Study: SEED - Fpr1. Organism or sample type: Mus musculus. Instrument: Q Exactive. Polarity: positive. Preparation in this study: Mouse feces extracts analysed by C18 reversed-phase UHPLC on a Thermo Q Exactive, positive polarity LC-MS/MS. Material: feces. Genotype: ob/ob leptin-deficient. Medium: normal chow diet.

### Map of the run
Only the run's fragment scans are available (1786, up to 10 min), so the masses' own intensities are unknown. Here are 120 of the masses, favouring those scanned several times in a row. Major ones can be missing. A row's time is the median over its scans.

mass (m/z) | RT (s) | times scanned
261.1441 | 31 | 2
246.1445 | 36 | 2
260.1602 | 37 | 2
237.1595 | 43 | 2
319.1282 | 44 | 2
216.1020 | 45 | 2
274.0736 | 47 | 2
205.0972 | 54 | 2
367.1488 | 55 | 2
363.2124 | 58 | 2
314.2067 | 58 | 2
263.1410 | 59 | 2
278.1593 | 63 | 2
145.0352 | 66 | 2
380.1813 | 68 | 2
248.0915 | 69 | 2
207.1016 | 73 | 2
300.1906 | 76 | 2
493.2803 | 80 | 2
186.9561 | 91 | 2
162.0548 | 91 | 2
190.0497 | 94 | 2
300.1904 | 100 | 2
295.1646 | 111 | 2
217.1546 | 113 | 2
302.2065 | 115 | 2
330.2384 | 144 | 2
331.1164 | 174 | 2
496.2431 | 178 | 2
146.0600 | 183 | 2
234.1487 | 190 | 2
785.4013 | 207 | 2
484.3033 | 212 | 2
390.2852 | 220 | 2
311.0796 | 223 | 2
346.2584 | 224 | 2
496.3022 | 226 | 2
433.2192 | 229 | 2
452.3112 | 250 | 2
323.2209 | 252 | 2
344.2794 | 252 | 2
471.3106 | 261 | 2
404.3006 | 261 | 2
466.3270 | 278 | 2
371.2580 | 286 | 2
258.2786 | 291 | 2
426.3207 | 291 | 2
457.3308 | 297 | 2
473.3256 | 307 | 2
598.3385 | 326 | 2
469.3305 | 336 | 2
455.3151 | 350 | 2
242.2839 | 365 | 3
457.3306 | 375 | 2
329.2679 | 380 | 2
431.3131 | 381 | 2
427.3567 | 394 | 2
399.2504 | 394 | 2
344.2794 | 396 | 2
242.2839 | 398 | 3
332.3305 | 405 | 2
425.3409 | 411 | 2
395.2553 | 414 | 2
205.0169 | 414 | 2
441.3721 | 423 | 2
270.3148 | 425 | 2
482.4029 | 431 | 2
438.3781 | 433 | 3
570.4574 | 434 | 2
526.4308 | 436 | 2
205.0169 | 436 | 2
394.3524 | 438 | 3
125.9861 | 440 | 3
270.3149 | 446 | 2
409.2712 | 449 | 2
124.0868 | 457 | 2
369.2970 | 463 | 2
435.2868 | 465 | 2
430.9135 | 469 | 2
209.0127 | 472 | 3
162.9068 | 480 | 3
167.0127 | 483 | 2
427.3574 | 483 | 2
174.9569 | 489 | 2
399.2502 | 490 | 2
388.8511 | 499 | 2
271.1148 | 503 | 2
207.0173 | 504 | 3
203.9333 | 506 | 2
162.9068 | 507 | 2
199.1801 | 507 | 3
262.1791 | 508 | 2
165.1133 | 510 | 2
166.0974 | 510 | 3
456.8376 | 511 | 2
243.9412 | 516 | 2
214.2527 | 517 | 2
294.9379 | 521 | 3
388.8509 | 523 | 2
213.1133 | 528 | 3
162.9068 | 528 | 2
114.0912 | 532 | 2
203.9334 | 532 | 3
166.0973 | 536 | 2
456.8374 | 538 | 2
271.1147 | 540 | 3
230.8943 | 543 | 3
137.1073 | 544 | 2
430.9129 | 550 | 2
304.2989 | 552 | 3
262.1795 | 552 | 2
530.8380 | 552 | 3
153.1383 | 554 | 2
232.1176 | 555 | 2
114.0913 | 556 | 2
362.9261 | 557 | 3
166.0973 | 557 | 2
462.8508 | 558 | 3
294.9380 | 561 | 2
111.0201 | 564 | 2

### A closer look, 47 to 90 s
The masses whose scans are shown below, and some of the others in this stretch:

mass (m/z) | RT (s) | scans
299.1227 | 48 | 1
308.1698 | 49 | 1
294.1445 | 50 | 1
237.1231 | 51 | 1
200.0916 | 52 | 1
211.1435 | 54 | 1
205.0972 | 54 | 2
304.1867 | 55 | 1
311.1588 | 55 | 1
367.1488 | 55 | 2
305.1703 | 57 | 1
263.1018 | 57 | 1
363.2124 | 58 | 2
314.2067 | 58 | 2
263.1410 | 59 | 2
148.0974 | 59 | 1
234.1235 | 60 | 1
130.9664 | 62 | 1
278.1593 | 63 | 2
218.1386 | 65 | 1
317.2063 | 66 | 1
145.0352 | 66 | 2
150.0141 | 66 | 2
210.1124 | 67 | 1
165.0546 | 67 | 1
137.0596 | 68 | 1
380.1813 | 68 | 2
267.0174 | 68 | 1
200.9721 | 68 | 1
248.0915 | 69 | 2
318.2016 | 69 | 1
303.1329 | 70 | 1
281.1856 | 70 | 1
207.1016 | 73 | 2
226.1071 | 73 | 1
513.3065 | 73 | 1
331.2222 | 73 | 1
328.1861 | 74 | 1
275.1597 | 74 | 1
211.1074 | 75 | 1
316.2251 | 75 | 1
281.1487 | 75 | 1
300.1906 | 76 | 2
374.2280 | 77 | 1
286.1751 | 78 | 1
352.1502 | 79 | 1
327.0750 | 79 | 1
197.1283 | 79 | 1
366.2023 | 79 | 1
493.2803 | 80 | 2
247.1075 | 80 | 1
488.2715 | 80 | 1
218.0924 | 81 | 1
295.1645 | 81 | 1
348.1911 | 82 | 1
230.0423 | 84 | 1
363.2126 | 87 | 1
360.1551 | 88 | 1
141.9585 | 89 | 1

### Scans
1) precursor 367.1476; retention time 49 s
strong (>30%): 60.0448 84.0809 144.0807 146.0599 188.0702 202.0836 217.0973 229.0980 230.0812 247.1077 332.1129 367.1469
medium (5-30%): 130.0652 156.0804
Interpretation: C17H23N2O7+; most likely C17H22N2O7 as [M+H]+. No structure assigned.
Peaks: m/z 367.1469 C17H23N2O7+ precursor; m/z 332.1129 C17H18NO6+; m/z 247.1077 C13H15N2O3+; m/z 230.0812 C13H12NO3+; m/z 229.0980 C13H13N2O2+; m/z 217.0973 C12H13N2O2+; m/z 188.0702 C11H10NO2+; m/z 156.0804 C11H10N+; m/z 146.0599 C9H8NO+; m/z 144.0807 C10H10N+; m/z 130.0652 C9H8N+; m/z 84.0809 C5H10N+; m/z 60.0448 C2H6NO+

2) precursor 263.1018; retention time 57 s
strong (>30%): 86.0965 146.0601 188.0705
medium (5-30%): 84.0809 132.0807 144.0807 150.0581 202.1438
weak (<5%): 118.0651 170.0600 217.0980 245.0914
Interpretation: C13H15N2O4+; most likely C13H14N2O4 as [M+H]+. No structure assigned.
Peaks: m/z 217.0980 C12H13N2O2+; m/z 188.0705 C11H10NO2+; m/z 146.0601 C9H8NO+; m/z 144.0807 C10H10N+; m/z 132.0807 C9H10N+; m/z 84.0809 C5H10N+

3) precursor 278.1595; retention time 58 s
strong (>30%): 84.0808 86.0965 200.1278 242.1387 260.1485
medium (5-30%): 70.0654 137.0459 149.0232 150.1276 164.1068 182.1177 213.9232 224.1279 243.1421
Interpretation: Best ion formula, uncertain: C12H24NO6+.
Peaks: m/z 260.1485 C12H22NO5+; m/z 242.1387 C12H20NO4+; m/z 224.1279 C12H18NO3+; m/z 200.1278 C10H18NO3+; m/z 182.1177 C10H16NO2+; m/z 164.1068 C10H14NO+; m/z 150.1276 C10H16N+; m/z 149.0232 C8H5O3+; m/z 86.0965 C5H12N+; m/z 84.0808 C5H10N+; m/z 70.0654 C4H8N+

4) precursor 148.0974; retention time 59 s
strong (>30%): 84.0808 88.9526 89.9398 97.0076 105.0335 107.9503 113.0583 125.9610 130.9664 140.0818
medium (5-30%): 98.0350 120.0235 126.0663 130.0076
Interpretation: Best ion formula, uncertain: C6H14NO3+. Some main peaks are unassigned, so the spectrum may be mixed.

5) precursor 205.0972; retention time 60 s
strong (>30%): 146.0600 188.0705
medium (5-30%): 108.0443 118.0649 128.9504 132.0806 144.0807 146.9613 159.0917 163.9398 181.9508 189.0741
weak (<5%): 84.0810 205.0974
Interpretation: Level 3: C11H12N2O2 | [M+H]+ | Tryptophan or isomer | NC(Cc1c[nH]c2ccccc12)C(=O)O Could also be O=C(O)CNCc1c[nH]c2ccccc12. (Organoheterocyclic compounds > Indoles and derivatives).
Peaks: m/z 205.0974 C11H13N2O2+ precursor; m/z 188.0705 C11H10NO2+; m/z 159.0917 C10H11N2+; m/z 146.0600 C9H8NO+; m/z 144.0807 C10H10N+; m/z 132.0806 C9H10N+; m/z 118.0649 C8H8N+

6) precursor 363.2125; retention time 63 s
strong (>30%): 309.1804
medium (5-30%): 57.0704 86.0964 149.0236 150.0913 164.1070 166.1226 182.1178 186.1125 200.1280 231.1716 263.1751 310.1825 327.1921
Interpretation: C16H31N2O7+; most likely C16H30N2O7 as [M+H]+. No structure assigned.
Peaks: m/z 327.1921 C16H27N2O5+; m/z 309.1804 C16H25N2O4+; m/z 263.1751 C15H23N2O2+; m/z 200.1280 C10H18NO3+; m/z 186.1125 C9H16NO3+; m/z 182.1178 C10H16NO2+; m/z 166.1226 C10H16NO+; m/z 164.1070 C10H14NO+; m/z 150.0913 C9H12NO+; m/z 149.0236 C8H5O3+; m/z 86.0964 C5H12N+; m/z 57.0704 C4H9+

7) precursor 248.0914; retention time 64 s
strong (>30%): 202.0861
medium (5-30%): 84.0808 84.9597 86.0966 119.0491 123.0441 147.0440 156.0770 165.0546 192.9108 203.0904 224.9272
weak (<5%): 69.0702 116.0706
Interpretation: C13H14NO4+; most likely C13H13NO4 as [M+H]+. No structure assigned.
Peaks: m/z 202.0861 C12H12NO2+; m/z 165.0546 C9H9O3+; m/z 147.0440 C9H7O2+; m/z 123.0441 C7H7O2+; m/z 119.0491 C8H7O+; m/z 84.0808 C5H10N+
Candidates for C13H13NO4 [M+H]+, with the chance of each: 2-(but-2-ynoylamino)-3-(4-hydroxyphenyl)propanoic acid, CC#CC(=O)NC(Cc1ccc(O)cc1)C(=O)O 0.40; something else 0.60

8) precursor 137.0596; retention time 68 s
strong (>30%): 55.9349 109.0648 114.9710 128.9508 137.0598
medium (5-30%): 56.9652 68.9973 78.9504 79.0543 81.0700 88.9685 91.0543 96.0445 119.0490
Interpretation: Composition C8H9O2+; not identified further.

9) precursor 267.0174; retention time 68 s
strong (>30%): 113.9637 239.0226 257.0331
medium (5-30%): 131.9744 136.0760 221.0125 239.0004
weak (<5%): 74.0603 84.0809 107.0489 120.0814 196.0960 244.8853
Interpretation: Mass differences fit CO to 239.0226, CH2O2 to 221.0125.

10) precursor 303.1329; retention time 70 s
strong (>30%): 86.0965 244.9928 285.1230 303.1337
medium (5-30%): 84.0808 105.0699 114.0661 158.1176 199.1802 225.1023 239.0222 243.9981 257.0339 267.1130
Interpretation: Mass differences fit H2O to 285.1230. Fragments with one fitting formula: 158.1176 C8H16NO2+, 114.0661 C4H8N3O+, 105.0699 C8H9+, 86.0965 C5H12N+, 84.0808 C5H10N+. Possible markers: 86.0965 (leucine or isoleucine immonium), 84.0808 (lysine or pipecolate immonium).

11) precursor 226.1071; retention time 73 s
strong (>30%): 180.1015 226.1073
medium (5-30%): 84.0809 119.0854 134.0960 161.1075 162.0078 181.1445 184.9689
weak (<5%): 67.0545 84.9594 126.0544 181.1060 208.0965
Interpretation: C11H16NO4+; most likely C11H15NO4 as [M+H]+. No structure assigned. Class: Carboxylic acids and derivatives.
Peaks: m/z 226.1073 C11H16NO4+ precursor; m/z 208.0965 C11H14NO3+; m/z 180.1015 C10H14NO2+; m/z 134.0960 C9H12N+; m/z 126.0544 C6H8NO2+; m/z 119.0854 C9H11+; m/z 84.0809 C5H10N+; m/z 67.0545 C5H7+

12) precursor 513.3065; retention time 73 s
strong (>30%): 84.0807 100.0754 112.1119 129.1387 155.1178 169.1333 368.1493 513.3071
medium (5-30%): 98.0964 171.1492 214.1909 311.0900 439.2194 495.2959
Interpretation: Mass differences fit H2O to 495.2959. Fragments with one fitting formula: 171.1492 C9H19N2O+, 169.1333 C9H17N2O+, 155.1178 C8H15N2O+, 129.1387 C7H17N2+, 112.1119 C7H14N+, 100.0754 C5H10NO+, 98.0964 C6H12N+, 84.0807 C5H10N+. Possible markers: 84.0807 (lysine or pipecolate immonium). Formula candidates: C28H41N4O5+, score 0.44.

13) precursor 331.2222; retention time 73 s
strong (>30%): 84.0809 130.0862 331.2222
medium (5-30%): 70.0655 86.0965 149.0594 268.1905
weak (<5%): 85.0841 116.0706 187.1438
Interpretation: C16H31N2O5+; most likely C16H30N2O5 as [M+H]+. No structure assigned. Class: Carboxylic acids and derivatives.
Peaks: m/z 331.2222 C16H31N2O5+ precursor; m/z 268.1905 C15H26NO3+; m/z 149.0594 C9H9O2+; m/z 130.0862 C6H12NO2+; m/z 86.0965 C5H12N+; m/z 84.0809 C5H10N+; m/z 70.0655 C4H8N+
Candidates for C16H30N2O5 [M+H]+, with the chance of each: NC(CCCCNC(=O)CCCCCCCCC(=O)O)C(=O)O (in silico) 0.12; NCCCCC(NC(=O)CCCCCCCCC(=O)O)C(=O)O (in silico) 0.07; something else 0.81

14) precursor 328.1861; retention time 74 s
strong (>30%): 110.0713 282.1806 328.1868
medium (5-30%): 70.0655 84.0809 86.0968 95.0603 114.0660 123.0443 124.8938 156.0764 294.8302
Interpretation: C15H26N3O5+; most likely C15H25N3O5 as [M+H]+. No structure assigned. Class: Carboxylic acids and derivatives.
Peaks: m/z 328.1868 C15H26N3O5+ precursor; m/z 282.1806 C14H24N3O3+; m/z 156.0764 C6H10N3O2+; m/z 123.0443 C7H7O2+; m/z 114.0660 C4H8N3O+; m/z 110.0713 C5H8N3+; m/z 95.0603 C5H7N2+; m/z 86.0968 C5H12N+; m/z 84.0809 C5H10N+; m/z 70.0655 C4H8N+
Candidates for C15H25N3O5 [M+H]+, with the chance of each: O=C(CCCCCCC(O)CO)NC(Cc1cnc[nH]1)C(=O)O (in silico) 0.11; something else 0.89

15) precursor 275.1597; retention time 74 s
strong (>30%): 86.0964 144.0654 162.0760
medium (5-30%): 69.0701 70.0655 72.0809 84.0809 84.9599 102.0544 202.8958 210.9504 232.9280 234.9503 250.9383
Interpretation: C12H23N2O5+; most likely C12H22N2O5 as [M+H]+. No structure assigned. Class: Carboxylic acids and derivatives.
Peaks: m/z 162.0760 C6H12NO4+; m/z 144.0654 C6H10NO3+; m/z 102.0544 C4H8NO2+; m/z 86.0964 C5H12N+; m/z 84.0809 C5H10N+; m/z 72.0809 C4H10N+; m/z 70.0655 C4H8N+; m/z 69.0701 C5H9+

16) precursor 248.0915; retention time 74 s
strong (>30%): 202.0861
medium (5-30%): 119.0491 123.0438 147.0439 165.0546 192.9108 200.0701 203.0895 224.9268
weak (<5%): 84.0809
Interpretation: C13H14NO4+; most likely C13H13NO4 as [M+H]+. No structure assigned.
Peaks: m/z 202.0861 C12H12NO2+; m/z 200.0701 C12H10NO2+; m/z 165.0546 C9H9O3+; m/z 147.0439 C9H7O2+; m/z 123.0438 C7H7O2+; m/z 119.0491 C8H7O+
Candidates for C13H13NO4 [M+H]+, with the chance of each: 2-(but-2-ynoylamino)-3-(4-hydroxyphenyl)propanoic acid, CC#CC(=O)NC(Cc1ccc(O)cc1)C(=O)O 0.40; something else 0.60

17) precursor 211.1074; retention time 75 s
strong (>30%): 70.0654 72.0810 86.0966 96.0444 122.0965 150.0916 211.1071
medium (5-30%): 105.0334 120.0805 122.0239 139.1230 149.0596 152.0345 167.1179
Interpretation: C10H15N2O3+; most likely C10H14N2O3 as [M+H]+. No structure assigned.
Peaks: m/z 211.1071 C10H15N2O3+ precursor; m/z 167.1179 C9H15N2O+; m/z 152.0345 C7H6NO3+; m/z 150.0916 C9H12NO+; m/z 149.0596 C9H9O2+; m/z 139.1230 C8H15N2+; m/z 122.0965 C8H12N+; m/z 122.0239 C6H4NO2+; m/z 120.0805 C8H10N+; m/z 105.0334 C7H5O+; m/z 96.0444 C5H6NO+; m/z 86.0966 C5H12N+; m/z 72.0810 C4H10N+; m/z 70.0654 C4H8N+
Candidates for C10H14N2O3 [M+H]+, with the chance of each: NCCCCn1c(C=O)ccc1C(=O)O (in silico) 0.12; something else 0.88

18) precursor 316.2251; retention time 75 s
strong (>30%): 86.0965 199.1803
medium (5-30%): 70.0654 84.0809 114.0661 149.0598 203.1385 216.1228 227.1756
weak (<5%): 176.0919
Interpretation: Fragments with one fitting formula: 114.0661 C4H8N3O+, 86.0965 C5H12N+, 84.0809 C5H10N+, 70.0654 C4H8N+. Possible markers: 86.0965 (leucine or isoleucine immonium).

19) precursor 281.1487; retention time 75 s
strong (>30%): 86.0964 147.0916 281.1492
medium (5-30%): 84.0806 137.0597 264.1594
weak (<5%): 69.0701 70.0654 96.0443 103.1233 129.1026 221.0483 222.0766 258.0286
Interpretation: Best ion formula, uncertain: C14H21N2O4+. This scan alone may not settle the call.
Peaks: m/z 281.1492 C14H21N2O4+ precursor; m/z 222.0766 C11H12NO4+; m/z 147.0916 C9H11N2+; m/z 137.0597 C8H9O2+; m/z 129.1026 C6H13N2O+; m/z 103.1233 C5H15N2+; m/z 96.0443 C5H6NO+; m/z 86.0964 C5H12N+; m/z 84.0806 C5H10N+; m/z 70.0654 C4H8N+; m/z 69.0701 C5H9+

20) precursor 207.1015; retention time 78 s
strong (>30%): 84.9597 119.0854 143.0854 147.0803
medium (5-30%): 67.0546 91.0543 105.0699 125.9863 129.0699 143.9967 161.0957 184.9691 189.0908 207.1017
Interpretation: Composition C12H15O3+; not identified further.
Peaks: m/z 207.1017 C12H15O3+ precursor; m/z 189.0908 C12H13O2+; m/z 161.0957 C11H13O+; m/z 147.0803 C10H11O+; m/z 143.0854 C11H11+; m/z 129.0699 C10H9+; m/z 119.0854 C9H11+; m/z 105.0699 C8H9+; m/z 91.0543 C7H7+; m/z 67.0546 C5H7+
Candidates for C12H14O3 [M+H]+, with the chance of each: CC(=O)C=CC=CC=CC1CCC(=O)O1 (in silico) 0.06; 1,5,5a,6,7,8a,9,9a-octahydroazuleno[6,7-b]furan-2,8-dione, O=C1CC2CC3C(=O)CCC3CC=C2O1 0.06; something else 0.88

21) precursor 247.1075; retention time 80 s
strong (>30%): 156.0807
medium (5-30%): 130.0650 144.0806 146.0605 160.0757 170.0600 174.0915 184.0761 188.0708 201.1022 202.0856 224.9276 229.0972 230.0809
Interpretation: C13H15N2O3+; most likely C13H14N2O3 as [M+H]+. No structure assigned.
Peaks: m/z 230.0809 C13H12NO3+; m/z 229.0972 C13H13N2O2+; m/z 202.0856 C12H12NO2+; m/z 201.1022 C12H13N2O+; m/z 188.0708 C11H10NO2+; m/z 184.0761 C12H10NO+; m/z 174.0915 C11H12NO+; m/z 170.0600 C11H8NO+; m/z 160.0757 C10H10NO+; m/z 156.0807 C11H10N+; m/z 146.0605 C9H8NO+; m/z 144.0806 C10H10N+; m/z 130.0650 C9H8N+
Candidates for C13H14N2O3 [M+H]+, with the chance of each: O=C(O)C1Cc2c([nH]c3ccccc23)C(CO)N1 0.43; 2-amino-5-(1H-indol-3-yl)-4-oxopentanoic acid, NC(CC(=O)Cc1c[nH]c2ccccc12)C(=O)O 0.04; something else 0.53

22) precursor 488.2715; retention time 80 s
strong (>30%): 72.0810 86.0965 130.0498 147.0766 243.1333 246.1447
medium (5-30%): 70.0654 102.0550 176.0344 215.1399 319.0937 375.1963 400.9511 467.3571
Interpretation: C21H38N5O8+; most likely C21H37N5O8 as [M+H]+. No structure assigned.
Peaks: m/z 246.1447 C10H20N3O4+; m/z 243.1333 C11H19N2O4+; m/z 215.1399 C10H19N2O3+; m/z 176.0344 C9H6NO3+; m/z 147.0766 C5H11N2O3+; m/z 130.0498 C5H8NO3+; m/z 102.0550 C4H8NO2+; m/z 86.0965 C5H12N+; m/z 72.0810 C4H10N+; m/z 70.0654 C4H8N+

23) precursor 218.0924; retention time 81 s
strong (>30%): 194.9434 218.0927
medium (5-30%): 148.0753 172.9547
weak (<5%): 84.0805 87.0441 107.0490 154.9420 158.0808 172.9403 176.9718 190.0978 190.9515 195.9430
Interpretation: Fragments with one fitting formula: 107.0490 C7H7O+, 87.0441 C4H7O2+, 84.0805 C5H10N+.

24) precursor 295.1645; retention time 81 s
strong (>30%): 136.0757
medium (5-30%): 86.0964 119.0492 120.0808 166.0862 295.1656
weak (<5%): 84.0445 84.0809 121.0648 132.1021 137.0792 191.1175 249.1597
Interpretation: [M+H]+, C15H22N2O4, CC(C)CC(NC(=O)C(N)Cc1ccc(O)cc1)C(=O)O, H-Tyr-Leu-OH [level 2] Regioisomers cannot be ruled out by MS2. (Organic acids and derivatives > Carboxylic acids and derivatives).
Peaks: m/z 295.1656 C15H23N2O4+ precursor; m/z 249.1597 C14H21N2O2+; m/z 166.0862 C9H12NO2+; m/z 136.0757 C8H10NO+; m/z 132.1021 C6H14NO2+; m/z 121.0648 C8H9O+; m/z 120.0808 C8H10N+; m/z 119.0492 C8H7O+; m/z 86.0964 C5H12N+; m/z 84.0809 C5H10N+; m/z 84.0445 C4H6NO+

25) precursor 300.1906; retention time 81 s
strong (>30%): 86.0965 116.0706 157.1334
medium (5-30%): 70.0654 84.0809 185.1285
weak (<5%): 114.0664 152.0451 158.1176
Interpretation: C14H26N3O4+; most likely C14H25N3O4 as [M+H]+. No structure assigned. Class: Carboxylic acids and derivatives.
Peaks: m/z 185.1285 C9H17N2O2+; m/z 157.1334 C8H17N2O+; m/z 152.0451 C6H6N3O2+; m/z 116.0706 C5H10NO2+; m/z 86.0965 C5H12N+; m/z 84.0809 C5H10N+; m/z 70.0654 C4H8N+
Candidates for C14H25N3O4 [M+H]+, with the chance of each: Ala-Ile-Pro, CCC(C)C(NC(=O)C(C)N)C(=O)N1CCCC1C(=O)O 0.34; Ala-Leu-Pro, CC(C)CC(NC(=O)C(C)N)C(=O)N1CCCC1C(=O)O 0.09; Leu-Ala-Pro, CC(C)CC(N)C(=O)NC(C)C(=O)N1CCCC1C(=O)O 0.04; something else 0.53

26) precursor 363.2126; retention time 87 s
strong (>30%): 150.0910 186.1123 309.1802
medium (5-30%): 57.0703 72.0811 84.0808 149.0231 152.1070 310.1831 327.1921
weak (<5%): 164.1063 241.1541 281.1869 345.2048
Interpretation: C16H31N2O7+; most likely C16H30N2O7 as [M+H]+. No structure assigned.
Peaks: m/z 327.1921 C16H27N2O5+; m/z 309.1802 C16H25N2O4+; m/z 281.1869 C15H25N2O3+; m/z 241.1541 C12H21N2O3+; m/z 186.1123 C9H16NO3+; m/z 152.1070 C9H14NO+; m/z 150.0910 C9H12NO+; m/z 149.0231 C8H5O3+; m/z 84.0808 C5H10N+; m/z 72.0811 C4H10N+; m/z 57.0703 C4H9+

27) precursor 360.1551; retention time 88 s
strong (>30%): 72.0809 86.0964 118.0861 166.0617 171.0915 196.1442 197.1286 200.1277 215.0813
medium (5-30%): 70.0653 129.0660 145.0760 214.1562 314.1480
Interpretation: C18H22N3O5+; most likely C18H21N3O5 as [M+H]+. No structure assigned.
Peaks: m/z 215.0813 C12H11N2O2+; m/z 200.1277 C10H18NO3+; m/z 197.1286 C10H17N2O2+; m/z 196.1442 C10H18N3O+; m/z 171.0915 C11H11N2+; m/z 166.0617 C7H8N3O2+; m/z 145.0760 C9H9N2+; m/z 129.0660 C5H9N2O2+; m/z 118.0861 C5H12NO2+; m/z 86.0964 C5H12N+; m/z 72.0809 C4H10N+; m/z 70.0653 C4H8N+

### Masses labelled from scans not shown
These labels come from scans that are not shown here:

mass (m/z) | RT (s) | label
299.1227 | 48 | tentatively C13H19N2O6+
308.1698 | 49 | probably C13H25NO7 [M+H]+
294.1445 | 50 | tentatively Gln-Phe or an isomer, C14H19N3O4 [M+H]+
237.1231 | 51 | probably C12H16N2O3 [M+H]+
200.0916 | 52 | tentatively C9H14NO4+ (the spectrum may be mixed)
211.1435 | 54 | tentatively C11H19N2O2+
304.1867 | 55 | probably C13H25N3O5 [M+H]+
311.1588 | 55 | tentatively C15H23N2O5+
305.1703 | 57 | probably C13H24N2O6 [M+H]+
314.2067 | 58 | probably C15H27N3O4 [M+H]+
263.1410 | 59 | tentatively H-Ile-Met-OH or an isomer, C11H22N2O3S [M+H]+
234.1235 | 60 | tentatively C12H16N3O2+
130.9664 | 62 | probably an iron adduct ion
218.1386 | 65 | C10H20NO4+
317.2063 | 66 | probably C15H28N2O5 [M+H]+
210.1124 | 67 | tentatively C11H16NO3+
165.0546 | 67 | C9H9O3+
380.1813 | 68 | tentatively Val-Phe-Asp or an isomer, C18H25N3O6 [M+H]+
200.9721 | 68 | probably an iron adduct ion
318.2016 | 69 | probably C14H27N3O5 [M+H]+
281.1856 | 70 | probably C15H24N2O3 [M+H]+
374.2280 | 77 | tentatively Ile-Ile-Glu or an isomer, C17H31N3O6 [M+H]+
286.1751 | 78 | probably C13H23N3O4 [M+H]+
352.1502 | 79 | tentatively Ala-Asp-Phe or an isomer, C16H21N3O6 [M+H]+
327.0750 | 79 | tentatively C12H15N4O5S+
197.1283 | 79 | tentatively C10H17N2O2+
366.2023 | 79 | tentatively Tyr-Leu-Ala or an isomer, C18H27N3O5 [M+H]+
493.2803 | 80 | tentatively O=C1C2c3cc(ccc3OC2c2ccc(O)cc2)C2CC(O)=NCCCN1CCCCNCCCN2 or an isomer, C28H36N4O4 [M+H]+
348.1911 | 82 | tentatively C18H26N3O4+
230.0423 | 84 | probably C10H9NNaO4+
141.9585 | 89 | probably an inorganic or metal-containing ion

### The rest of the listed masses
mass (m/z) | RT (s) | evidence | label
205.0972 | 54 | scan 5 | tentatively Tryptophan or an isomer, C11H12N2O2 [M+H]+
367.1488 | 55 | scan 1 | probably C17H22N2O7 [M+H]+
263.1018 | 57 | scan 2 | probably C13H14N2O4 [M+H]+
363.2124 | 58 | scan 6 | probably C16H30N2O7 [M+H]+
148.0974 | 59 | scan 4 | tentatively C6H14NO3+ (the spectrum may be mixed)
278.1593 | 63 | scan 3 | tentatively C12H24NO6+
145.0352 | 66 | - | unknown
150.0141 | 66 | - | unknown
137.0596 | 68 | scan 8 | probably C8H9O2+
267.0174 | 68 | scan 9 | unknown
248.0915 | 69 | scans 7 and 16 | probably C13H13NO4 [M+H]+
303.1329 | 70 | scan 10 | unknown
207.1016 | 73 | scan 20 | C12H15O3+
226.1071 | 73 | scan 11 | probably C11H15NO4 [M+H]+
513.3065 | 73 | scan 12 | unknown
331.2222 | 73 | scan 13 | probably C16H30N2O5 [M+H]+
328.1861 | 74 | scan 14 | probably C15H25N3O5 [M+H]+
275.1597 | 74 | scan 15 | probably C12H22N2O5 [M+H]+
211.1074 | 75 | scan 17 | probably C10H14N2O3 [M+H]+
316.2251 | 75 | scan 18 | unknown
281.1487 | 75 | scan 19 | tentatively C14H21N2O4+
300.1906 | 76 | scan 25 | probably C14H25N3O4 [M+H]+
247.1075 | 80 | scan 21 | probably C13H14N2O3 [M+H]+
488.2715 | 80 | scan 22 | probably C21H37N5O8 [M+H]+
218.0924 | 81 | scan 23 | unknown
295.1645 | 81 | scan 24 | putatively H-Tyr-Leu-OH or an isomer, C15H22N2O4 [M+H]+
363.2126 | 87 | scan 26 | probably C16H30N2O7 [M+H]+
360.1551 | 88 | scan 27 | probably C18H21N3O5 [M+H]+